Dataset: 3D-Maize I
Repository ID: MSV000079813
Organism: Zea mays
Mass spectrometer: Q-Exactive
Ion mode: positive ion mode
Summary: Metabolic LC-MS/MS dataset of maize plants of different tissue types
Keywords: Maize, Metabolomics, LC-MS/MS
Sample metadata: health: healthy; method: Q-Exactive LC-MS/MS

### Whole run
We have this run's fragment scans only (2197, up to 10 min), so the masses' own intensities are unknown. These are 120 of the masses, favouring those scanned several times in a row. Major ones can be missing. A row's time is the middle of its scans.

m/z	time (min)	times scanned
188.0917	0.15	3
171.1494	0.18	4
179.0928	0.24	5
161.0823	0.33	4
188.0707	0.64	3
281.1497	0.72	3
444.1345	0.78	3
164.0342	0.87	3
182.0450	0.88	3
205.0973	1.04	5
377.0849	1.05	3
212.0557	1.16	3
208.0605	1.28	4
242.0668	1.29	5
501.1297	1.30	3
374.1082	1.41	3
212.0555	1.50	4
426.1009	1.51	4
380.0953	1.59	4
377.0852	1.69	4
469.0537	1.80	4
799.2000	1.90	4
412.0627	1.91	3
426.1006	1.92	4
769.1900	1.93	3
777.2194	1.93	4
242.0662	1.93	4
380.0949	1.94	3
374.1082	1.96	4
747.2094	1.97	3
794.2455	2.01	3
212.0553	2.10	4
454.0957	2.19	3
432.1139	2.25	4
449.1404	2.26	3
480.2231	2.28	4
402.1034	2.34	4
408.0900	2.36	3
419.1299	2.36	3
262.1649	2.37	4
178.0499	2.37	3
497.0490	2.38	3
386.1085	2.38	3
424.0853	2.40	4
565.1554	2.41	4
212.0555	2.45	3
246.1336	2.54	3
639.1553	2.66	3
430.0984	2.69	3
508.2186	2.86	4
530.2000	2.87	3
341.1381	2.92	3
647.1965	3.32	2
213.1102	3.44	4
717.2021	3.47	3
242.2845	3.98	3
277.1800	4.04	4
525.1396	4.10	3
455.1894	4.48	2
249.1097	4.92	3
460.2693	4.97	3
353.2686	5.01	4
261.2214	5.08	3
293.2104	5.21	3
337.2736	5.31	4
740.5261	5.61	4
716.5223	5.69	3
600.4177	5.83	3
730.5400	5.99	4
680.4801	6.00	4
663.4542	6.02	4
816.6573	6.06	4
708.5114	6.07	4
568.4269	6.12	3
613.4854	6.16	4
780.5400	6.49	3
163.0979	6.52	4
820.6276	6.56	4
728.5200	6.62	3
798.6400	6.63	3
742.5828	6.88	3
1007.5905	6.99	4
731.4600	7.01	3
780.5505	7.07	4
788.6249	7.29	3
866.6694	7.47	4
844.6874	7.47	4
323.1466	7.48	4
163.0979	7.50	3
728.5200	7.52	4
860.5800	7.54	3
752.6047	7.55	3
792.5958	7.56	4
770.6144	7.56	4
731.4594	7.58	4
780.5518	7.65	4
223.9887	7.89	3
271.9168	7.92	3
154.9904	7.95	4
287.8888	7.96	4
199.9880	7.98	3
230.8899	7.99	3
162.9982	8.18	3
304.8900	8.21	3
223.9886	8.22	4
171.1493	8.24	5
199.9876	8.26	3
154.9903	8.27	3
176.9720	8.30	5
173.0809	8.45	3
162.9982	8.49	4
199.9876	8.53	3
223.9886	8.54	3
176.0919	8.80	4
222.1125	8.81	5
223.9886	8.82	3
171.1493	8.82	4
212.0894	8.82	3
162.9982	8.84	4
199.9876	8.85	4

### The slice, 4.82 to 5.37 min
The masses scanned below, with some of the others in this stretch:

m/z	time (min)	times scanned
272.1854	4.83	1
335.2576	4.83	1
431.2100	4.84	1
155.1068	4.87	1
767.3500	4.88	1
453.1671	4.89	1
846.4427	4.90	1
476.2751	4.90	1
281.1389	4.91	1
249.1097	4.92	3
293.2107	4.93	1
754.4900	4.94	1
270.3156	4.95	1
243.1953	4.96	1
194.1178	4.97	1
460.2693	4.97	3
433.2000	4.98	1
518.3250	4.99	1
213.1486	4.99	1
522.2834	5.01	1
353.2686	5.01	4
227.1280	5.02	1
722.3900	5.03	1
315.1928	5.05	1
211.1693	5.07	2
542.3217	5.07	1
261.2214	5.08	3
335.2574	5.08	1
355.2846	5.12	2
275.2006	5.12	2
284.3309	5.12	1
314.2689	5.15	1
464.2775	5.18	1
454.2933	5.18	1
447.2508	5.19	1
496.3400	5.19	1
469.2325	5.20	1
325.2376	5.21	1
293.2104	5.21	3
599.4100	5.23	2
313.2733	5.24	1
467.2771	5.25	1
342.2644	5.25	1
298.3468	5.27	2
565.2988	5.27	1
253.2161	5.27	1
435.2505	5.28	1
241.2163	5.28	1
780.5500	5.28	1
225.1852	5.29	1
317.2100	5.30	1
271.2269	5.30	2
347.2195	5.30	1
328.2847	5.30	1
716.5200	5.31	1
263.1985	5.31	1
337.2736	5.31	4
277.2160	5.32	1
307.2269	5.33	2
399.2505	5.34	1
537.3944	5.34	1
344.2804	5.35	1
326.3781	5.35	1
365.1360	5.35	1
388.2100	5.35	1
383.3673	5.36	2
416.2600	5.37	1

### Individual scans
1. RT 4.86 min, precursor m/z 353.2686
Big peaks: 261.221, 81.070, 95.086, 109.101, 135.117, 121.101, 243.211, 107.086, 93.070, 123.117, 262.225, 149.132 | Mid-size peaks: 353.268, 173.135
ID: Ion formula C21H37O4+; adduct and structure open. Class: Fatty Acyls.
Annotated peaks:
  m/z 353.268 precursor
  m/z 261.221 C18H29O+ loss of C3H8O3
  m/z 243.211 C18H27+
  m/z 149.132 C11H17+
  m/z 135.117 C10H15+
  m/z 123.117 C9H15+
  m/z 121.101 C9H13+
  m/z 109.101 C8H13+
  m/z 107.086 C8H11+
  m/z 95.086 C7H11+
  m/z 93.070 C7H9+
  m/z 81.070 C6H9+

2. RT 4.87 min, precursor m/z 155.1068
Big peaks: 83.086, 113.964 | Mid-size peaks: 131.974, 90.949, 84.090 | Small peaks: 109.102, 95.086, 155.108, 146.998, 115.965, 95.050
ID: Ion formula C9H15O2+; adduct and structure open.
Chance of each structure for C9H14O2 [M+H]+:
  [(E)-hex-3-enyl] prop-2-enoate, C=CC(=O)OCCC=CCC 21%
  something else 79%
Annotated peaks:
  m/z 155.108 precursor
  m/z 83.086 C6H11+ loss of C3H4O2

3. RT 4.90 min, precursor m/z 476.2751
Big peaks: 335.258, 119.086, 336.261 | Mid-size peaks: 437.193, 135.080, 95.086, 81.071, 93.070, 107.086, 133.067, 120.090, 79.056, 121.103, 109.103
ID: [M+H]+ of LPE 18:3, C23H42NO7P (rule-based lipid annotation). The chain is known only by its carbons and double bonds.
Annotated peaks:
  m/z 335.258 C21H35O3+
  m/z 135.080 C9H11O+
  m/z 119.086 C9H11+
  m/z 107.086 C8H11+
  m/z 95.086 C7H11+
  m/z 93.070 C7H9+
  m/z 81.071 C6H9+

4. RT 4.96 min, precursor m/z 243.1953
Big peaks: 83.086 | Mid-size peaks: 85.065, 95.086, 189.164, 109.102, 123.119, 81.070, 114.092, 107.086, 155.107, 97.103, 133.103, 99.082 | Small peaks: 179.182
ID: Ion C14H27O3+, likely [M+H]+ of C14H26O3; structure open.
Annotated peaks:
  m/z 189.164 C14H21+ loss of 3 H2O
  m/z 155.107 C9H15O2+ loss of C5H12O
  m/z 109.102 C8H13+
  m/z 107.086 C8H11+
  m/z 95.086 C7H11+
  m/z 85.065 C5H9O+
  m/z 83.086 C6H11+
  m/z 81.070 C6H9+

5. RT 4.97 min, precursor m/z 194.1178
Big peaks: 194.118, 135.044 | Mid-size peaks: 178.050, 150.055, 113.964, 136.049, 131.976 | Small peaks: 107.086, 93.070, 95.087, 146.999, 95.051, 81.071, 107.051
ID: Ion formula C11H16NO2+; adduct and structure open.
Annotated peaks:
  m/z 194.118 precursor
  m/z 150.055 C8H8NO2+ loss of C3H8
  m/z 135.044 C8H7O2+ loss of C3H9N
  m/z 107.086 C8H11+ loss of C3H5NO2
  m/z 93.070 C7H9+

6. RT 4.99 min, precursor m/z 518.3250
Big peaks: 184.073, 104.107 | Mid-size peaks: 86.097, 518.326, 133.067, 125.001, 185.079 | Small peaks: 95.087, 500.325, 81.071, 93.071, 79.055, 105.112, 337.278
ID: lysophosphatidylcholine; LPC 18:3; C26H48NO7P; [M+H]+.
Annotated peaks:
  m/z 518.326 precursor
  m/z 184.073 C5H15NO4P+
  m/z 104.107 C5H14NO+
  m/z 86.097 C5H12N+

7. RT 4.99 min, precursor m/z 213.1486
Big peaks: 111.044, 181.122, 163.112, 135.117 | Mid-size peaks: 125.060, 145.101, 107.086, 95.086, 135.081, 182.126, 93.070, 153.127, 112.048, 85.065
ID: Ion formula C12H21O3+; adduct and structure open.
Annotated peaks:
  m/z 181.122 C11H17O2+ loss of CH4O
  m/z 163.112 C11H15O+
  m/z 153.127 C10H17O+ loss of C2H4O2
  m/z 145.101 C11H13+
  m/z 135.117 C10H15+ loss of C2H6O3
  m/z 135.081 C9H11O+
  m/z 125.060 C7H9O2+ loss of C5H12O
  m/z 111.044 C6H7O2+
  m/z 107.086 C8H11+
  m/z 95.086 C7H11+
  m/z 93.070 C7H9+
  m/z 85.065 C5H9O+

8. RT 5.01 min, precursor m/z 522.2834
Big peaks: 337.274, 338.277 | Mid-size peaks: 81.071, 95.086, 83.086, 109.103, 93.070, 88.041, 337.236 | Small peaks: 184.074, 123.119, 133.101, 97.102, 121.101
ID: Ion formula C24H45NO9P+; adduct and structure open.
Annotated peaks:
  m/z 337.274 C21H37O3+
  m/z 184.074 C5H15NO4P+
  m/z 133.101 C10H13+
  m/z 121.101 C9H13+
  m/z 97.102 C7H13+
  m/z 95.086 C7H11+
  m/z 93.070 C7H9+
  m/z 83.086 C6H11+
  m/z 81.071 C6H9+

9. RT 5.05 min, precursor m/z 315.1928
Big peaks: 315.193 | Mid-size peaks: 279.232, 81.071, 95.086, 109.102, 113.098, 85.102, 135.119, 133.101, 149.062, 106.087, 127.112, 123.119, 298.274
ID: Ion formula C18H28NaO3+; adduct and structure open. This ion alone may not settle the call.

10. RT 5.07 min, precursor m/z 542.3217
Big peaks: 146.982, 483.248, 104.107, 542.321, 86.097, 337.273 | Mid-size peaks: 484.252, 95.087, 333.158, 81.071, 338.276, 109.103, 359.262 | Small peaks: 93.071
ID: Ion C26H50NNaO7P+, likely [M+Na]+ of C26H50NO7P; structure open. A better scan would help confirm this.
Annotated peaks:
  m/z 542.321 precursor
  m/z 483.248 C23H41NaO7P+ loss of C3H9N
  m/z 146.982 C2H5NaO4P+
  m/z 104.107 C5H14NO+
  m/z 86.097 C5H12N+

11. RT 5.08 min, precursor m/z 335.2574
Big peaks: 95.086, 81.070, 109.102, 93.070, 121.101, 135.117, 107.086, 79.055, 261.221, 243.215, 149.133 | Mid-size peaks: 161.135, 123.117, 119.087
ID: Tentative formulas, best first: C21H35O3+ 0.54. Assuming C21H35O3+: fragment formulas: 261.221 C18H29O+, 149.133 C11H17+, 135.117 C10H15+, 123.117 C9H15+, 121.101 C9H13+, 109.102 C8H13+, 107.086 C8H11+, 95.086 C7H11+, 93.070 C7H9+, 81.070 C6H9+, 79.055 C6H7+.

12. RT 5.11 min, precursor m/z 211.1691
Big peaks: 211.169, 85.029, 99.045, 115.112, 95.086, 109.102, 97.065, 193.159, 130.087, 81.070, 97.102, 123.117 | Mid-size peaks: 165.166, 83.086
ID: Ion C13H23O2+, likely [M+H]+ of C13H22O2; structure open.
Annotated peaks:
  m/z 211.169 precursor
  m/z 193.159 C13H21O+ loss of H2O
  m/z 123.117 C9H15+ loss of C4H8O2
  m/z 115.112 C7H15O+ loss of C6H8O
  m/z 109.102 C8H13+
  m/z 99.045 C5H7O2+
  m/z 97.102 C7H13+
  m/z 97.065 C6H9O+
  m/z 95.086 C7H11+
  m/z 85.029 C4H5O2+
  m/z 83.086 C6H11+
  m/z 81.070 C6H9+

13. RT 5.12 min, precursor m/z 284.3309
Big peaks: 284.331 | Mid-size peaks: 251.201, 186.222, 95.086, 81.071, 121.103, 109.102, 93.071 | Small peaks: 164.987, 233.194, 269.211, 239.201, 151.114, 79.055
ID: Best ion formula, uncertain: C19H42N+. A better scan would help confirm this.

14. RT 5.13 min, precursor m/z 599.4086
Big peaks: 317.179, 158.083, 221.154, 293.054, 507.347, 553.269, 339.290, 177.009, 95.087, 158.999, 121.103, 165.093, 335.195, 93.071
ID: Best ion formula, uncertain: C40H55O4+. A better scan would help confirm this. Some main peaks are unassigned, so the spectrum may be mixed.

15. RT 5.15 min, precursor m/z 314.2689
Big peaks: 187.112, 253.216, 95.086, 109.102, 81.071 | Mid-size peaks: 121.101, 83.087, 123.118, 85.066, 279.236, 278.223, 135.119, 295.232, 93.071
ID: Low-mass fragments fit 109.102 C8H13+, 95.086 C7H11+.

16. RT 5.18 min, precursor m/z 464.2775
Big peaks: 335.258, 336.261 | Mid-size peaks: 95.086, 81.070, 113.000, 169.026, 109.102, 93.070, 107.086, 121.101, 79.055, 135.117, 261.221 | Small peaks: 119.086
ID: Ion C22H43NO7P+, likely [M+NH4]+ of C22H39O7P; structure open.
Chance of each structure for C22H39O7P [M+NH4]+:
  CCC=CCC=CCC=CCCCCCCCC(=O)OCC(O)COP(=O)(O)OC (in silico) 16%
  CCC=CCC=CCC=CCCCCCCCC(=O)OC(CO)COP(=O)(O)OC (in silico) 3%
  something else 81%
Annotated peaks:
  m/z 335.258 C21H35O3+
  m/z 261.221 C18H29O+
  m/z 169.026 C4H10O5P+
  m/z 135.117 C10H15+
  m/z 121.101 C9H13+
  m/z 119.086 C9H11+
  m/z 113.000 CH6O4P+
  m/z 109.102 C8H13+
  m/z 107.086 C8H11+
  m/z 95.086 C7H11+
  m/z 93.070 C7H9+
  m/z 81.070 C6H9+
  m/z 79.055 C6H7+

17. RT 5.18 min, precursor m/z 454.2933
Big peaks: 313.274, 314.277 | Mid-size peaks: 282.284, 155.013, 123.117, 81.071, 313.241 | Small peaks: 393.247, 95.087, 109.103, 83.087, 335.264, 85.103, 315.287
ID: Lipid: LPE 16:0 (C21H44NO7P, [M+H]+).
Annotated peaks:
  m/z 313.274 C19H37O3+
  m/z 123.117 C9H15+

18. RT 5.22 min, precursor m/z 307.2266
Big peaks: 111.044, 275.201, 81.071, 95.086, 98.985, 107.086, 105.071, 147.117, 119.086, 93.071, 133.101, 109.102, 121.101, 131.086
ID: Mass differences fit CH4O to 275.201. Low-mass fragments fit 147.117 C11H15+, 133.101 C10H13+, 131.086 C10H11+, 121.101 C9H13+, 119.086 C9H11+, 111.044 C6H7O2+, 109.102 C8H13+, 107.086 C8H11+, 95.086 C7H11+.

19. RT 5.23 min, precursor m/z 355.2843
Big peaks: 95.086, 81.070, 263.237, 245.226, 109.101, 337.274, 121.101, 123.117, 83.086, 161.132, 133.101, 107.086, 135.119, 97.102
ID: Ion C21H39O4+, likely [M+H]+ of C21H38O4; structure open.
Annotated peaks:
  m/z 337.274 C21H37O3+ loss of H2O
  m/z 263.237 C18H31O+ loss of C3H8O3
  m/z 245.226 C18H29+
  m/z 161.132 C12H17+
  m/z 133.101 C10H13+
  m/z 123.117 C9H15+
  m/z 121.101 C9H13+
  m/z 109.101 C8H13+
  m/z 107.086 C8H11+
  m/z 97.102 C7H13+
  m/z 95.086 C7H11+
  m/z 83.086 C6H11+
  m/z 81.070 C6H9+

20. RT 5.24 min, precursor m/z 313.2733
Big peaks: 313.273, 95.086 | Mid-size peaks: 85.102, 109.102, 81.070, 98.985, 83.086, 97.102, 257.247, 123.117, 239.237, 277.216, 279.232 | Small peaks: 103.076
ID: Ion formula C19H37O3+; adduct and structure open.
Annotated peaks:
  m/z 313.273 precursor
  m/z 279.232 C18H31O2+
  m/z 257.247 C16H33O2+ loss of C3H4O
  m/z 239.237 C16H31O+ loss of C3H6O2
  m/z 123.117 C9H15+
  m/z 109.102 C8H13+
  m/z 103.076 C5H11O2+
  m/z 97.102 C7H13+
  m/z 95.086 C7H11+
  m/z 85.102 C6H13+
  m/z 83.086 C6H11+
  m/z 81.070 C6H9+

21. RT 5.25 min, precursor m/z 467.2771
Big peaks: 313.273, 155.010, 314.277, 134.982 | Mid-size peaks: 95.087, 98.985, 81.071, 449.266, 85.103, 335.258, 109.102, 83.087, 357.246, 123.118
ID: Best ion formula, uncertain: C22H44O8P+. A better scan would help confirm this.
Annotated peaks:
  m/z 449.266 C22H42O7P+ loss of H2O
  m/z 335.258 C21H35O3+
  m/z 313.273 C19H37O3+
  m/z 155.010 C3H8O5P+
  m/z 109.102 C8H13+
  m/z 98.985 H4O4P+
  m/z 81.071 C6H9+

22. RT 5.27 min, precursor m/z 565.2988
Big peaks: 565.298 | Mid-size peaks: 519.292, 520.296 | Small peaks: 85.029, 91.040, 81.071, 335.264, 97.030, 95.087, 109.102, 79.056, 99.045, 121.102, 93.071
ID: Low-mass fragments fit 109.102 C8H13+, 85.029 C4H5O2+.

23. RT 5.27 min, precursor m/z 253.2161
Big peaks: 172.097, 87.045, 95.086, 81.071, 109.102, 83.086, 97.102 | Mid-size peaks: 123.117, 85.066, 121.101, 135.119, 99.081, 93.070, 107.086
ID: Ion formula C16H29O2+; adduct and structure open.
Annotated peaks:
  m/z 123.117 C9H15+
  m/z 121.101 C9H13+
  m/z 109.102 C8H13+
  m/z 107.086 C8H11+
  m/z 99.081 C6H11O+
  m/z 97.102 C7H13+
  m/z 95.086 C7H11+
  m/z 93.070 C7H9+
  m/z 87.045 C4H7O2+
  m/z 83.086 C6H11+
  m/z 81.071 C6H9+

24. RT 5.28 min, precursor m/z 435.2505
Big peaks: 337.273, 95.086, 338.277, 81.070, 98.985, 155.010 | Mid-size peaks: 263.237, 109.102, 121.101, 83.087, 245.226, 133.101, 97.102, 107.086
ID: Tentatively the lipid LPA 18:2 (C21H39O7P, [M+H]+).
Annotated peaks:
  m/z 337.273 C21H37O3+ loss of H3PO4
  m/z 263.237 C18H31O+
  m/z 245.226 C18H29+
  m/z 155.010 C3H8O5P+
  m/z 133.101 C10H13+
  m/z 121.101 C9H13+
  m/z 109.102 C8H13+
  m/z 107.086 C8H11+
  m/z 98.985 H4O4P+
  m/z 97.102 C7H13+
  m/z 95.086 C7H11+
  m/z 81.070 C6H9+

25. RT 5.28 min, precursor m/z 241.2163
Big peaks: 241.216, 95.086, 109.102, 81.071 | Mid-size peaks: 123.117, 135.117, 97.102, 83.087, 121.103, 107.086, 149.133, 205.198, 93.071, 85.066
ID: Best ion formula, uncertain: C15H29O2+. This spectrum alone may not be enough to confirm it.
Annotated peaks:
  m/z 241.216 precursor
  m/z 123.117 C9H15+
  m/z 109.102 C8H13+
  m/z 107.086 C8H11+
  m/z 97.102 C7H13+
  m/z 95.086 C7H11+
  m/z 81.071 C6H9+

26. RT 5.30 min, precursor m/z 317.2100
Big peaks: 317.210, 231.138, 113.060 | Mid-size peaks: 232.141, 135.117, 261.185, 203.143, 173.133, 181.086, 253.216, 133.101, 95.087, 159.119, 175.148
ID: Best ion formula, uncertain: C18H30NaO3+. A better scan would help confirm this.
Annotated peaks:
  m/z 317.210 precursor
  m/z 261.185 C17H25O2+
  m/z 253.216 C16H29O2+ loss of C2HNaO
  m/z 203.143 C14H19O+
  m/z 181.086 C10H13O3+
  m/z 175.148 C13H19+
  m/z 173.133 C13H17+
  m/z 135.117 C10H15+
  m/z 133.101 C10H13+
  m/z 113.060 C6H9O2+

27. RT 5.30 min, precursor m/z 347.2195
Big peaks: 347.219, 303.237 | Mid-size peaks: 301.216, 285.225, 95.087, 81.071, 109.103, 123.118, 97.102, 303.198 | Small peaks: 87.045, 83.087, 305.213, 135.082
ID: Ion C19H32NaO4+, likely [M+Na]+ of C19H32O4; structure open.

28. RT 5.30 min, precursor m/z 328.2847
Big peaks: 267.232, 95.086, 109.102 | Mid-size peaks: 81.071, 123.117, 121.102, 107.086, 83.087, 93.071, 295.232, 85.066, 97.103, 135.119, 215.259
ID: Ion C19H38NO3+, likely [M+NH4]+ of C19H34O3; structure open.
Annotated peaks:
  m/z 267.232 C17H31O2+ loss of C2H7NO
  m/z 123.117 C9H15+
  m/z 121.102 C9H13+
  m/z 109.102 C8H13+
  m/z 107.086 C8H11+
  m/z 95.086 C7H11+

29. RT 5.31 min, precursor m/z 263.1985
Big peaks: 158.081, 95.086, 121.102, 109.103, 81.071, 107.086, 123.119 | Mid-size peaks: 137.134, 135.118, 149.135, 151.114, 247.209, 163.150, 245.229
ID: Low-mass fragments fit 95.086 C7H11+, 81.071 C6H9+.

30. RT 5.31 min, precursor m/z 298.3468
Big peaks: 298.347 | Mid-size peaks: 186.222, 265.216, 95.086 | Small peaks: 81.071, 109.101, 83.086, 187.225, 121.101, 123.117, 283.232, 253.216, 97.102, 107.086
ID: Best ion formula, uncertain: C20H44N+.

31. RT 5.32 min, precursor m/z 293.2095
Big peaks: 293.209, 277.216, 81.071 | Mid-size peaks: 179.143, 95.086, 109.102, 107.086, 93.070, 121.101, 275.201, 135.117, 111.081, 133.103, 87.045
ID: Low-mass fragments fit 135.117 C10H15+, 121.101 C9H13+, 111.081 C7H11O+, 109.102 C8H13+, 95.086 C7H11+, 93.070 C7H9+, 87.045 C4H7O2+, 81.071 C6H9+.

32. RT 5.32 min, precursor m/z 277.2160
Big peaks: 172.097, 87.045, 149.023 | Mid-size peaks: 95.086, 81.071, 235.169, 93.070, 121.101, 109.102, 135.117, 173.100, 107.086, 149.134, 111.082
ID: Ion formula C18H29O2+; adduct and structure open. A better scan would help confirm this.

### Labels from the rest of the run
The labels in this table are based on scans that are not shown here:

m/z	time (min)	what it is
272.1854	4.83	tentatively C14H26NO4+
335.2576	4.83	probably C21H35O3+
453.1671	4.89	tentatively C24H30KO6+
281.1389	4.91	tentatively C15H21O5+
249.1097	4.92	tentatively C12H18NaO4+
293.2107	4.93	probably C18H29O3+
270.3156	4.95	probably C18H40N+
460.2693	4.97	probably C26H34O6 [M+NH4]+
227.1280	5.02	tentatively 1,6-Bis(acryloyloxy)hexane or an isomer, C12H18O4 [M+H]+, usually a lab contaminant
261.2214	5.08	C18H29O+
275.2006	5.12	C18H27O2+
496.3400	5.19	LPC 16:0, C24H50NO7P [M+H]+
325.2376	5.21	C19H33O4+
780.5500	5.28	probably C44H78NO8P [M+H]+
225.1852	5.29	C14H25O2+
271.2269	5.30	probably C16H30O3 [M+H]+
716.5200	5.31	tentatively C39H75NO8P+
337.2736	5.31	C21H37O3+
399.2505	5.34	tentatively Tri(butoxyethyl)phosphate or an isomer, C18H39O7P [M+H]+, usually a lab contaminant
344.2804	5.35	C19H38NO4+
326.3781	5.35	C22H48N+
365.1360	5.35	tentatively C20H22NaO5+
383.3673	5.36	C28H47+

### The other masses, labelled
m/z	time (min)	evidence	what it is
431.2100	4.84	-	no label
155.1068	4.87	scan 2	C9H15O2+
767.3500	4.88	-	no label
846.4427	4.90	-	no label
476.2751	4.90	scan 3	LPE 18:3, C23H42NO7P [M+H]+
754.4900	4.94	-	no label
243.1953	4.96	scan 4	probably C14H26O3 [M+H]+
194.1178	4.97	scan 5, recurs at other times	C11H16NO2+ (perhaps background, or a peak's tail)
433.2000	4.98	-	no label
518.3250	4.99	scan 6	LPC 18:3, C26H48NO7P [M+H]+
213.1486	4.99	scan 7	C12H21O3+
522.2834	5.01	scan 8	C24H45NO9P+
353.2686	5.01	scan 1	C21H37O4+
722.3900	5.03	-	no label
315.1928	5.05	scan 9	probably C18H28NaO3+
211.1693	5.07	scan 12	probably C13H22O2 [M+H]+
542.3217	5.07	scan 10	probably C26H50NO7P [M+Na]+
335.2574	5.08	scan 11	no label
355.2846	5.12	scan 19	probably C21H38O4 [M+H]+
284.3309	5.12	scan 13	tentatively C19H42N+
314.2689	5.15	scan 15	no label
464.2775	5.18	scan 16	probably C22H39O7P [M+NH4]+
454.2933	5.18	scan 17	LPE 16:0, C21H44NO7P [M+H]+
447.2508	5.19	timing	probably [M+H]+ of the molecule that gives 464.2775 (C22H39O7P)
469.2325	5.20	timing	probably [M+Na]+ of the molecule that gives 464.2775 (C22H39O7P)
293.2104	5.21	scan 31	no label
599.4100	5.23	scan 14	tentatively C40H55O4+ (the spectrum may be mixed)
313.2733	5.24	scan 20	C19H37O3+
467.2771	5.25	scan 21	tentatively C22H44O8P+
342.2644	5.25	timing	probably [M+NH4]+ of the molecule that gives 347.2195 (C19H32O4)
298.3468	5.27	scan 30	tentatively C20H44N+
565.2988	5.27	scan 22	no label
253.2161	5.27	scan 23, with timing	probably [M+H-H2O]+ of the molecule that gives 271.2269 (C16H30O3)
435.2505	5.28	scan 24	tentatively LPA 18:2, C21H39O7P [M+H]+
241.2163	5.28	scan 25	tentatively C15H29O2+
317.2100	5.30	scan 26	tentatively C18H30NaO3+
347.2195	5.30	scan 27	probably C19H32O4 [M+Na]+
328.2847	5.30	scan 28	probably C19H34O3 [M+NH4]+
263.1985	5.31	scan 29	no label
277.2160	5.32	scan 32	probably C18H29O2+
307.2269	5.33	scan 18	no label
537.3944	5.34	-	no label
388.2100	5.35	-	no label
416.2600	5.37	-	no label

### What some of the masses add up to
- At 5.18 min, 3 masses probably come from one molecule, C22H39O7P: 464.2775 [M+NH4]+, 447.2508 [M+H]+ and 469.2325 [M+Na]+.
- At 5.30 min, 2 masses probably come from one molecule, C16H30O3: 271.2269 [M+H]+ and 253.2161 [M+H-H2O]+.
- At 5.30 min, 2 masses probably come from one molecule, C19H32O4: 347.2195 [M+Na]+ and 342.2644 [M+NH4]+.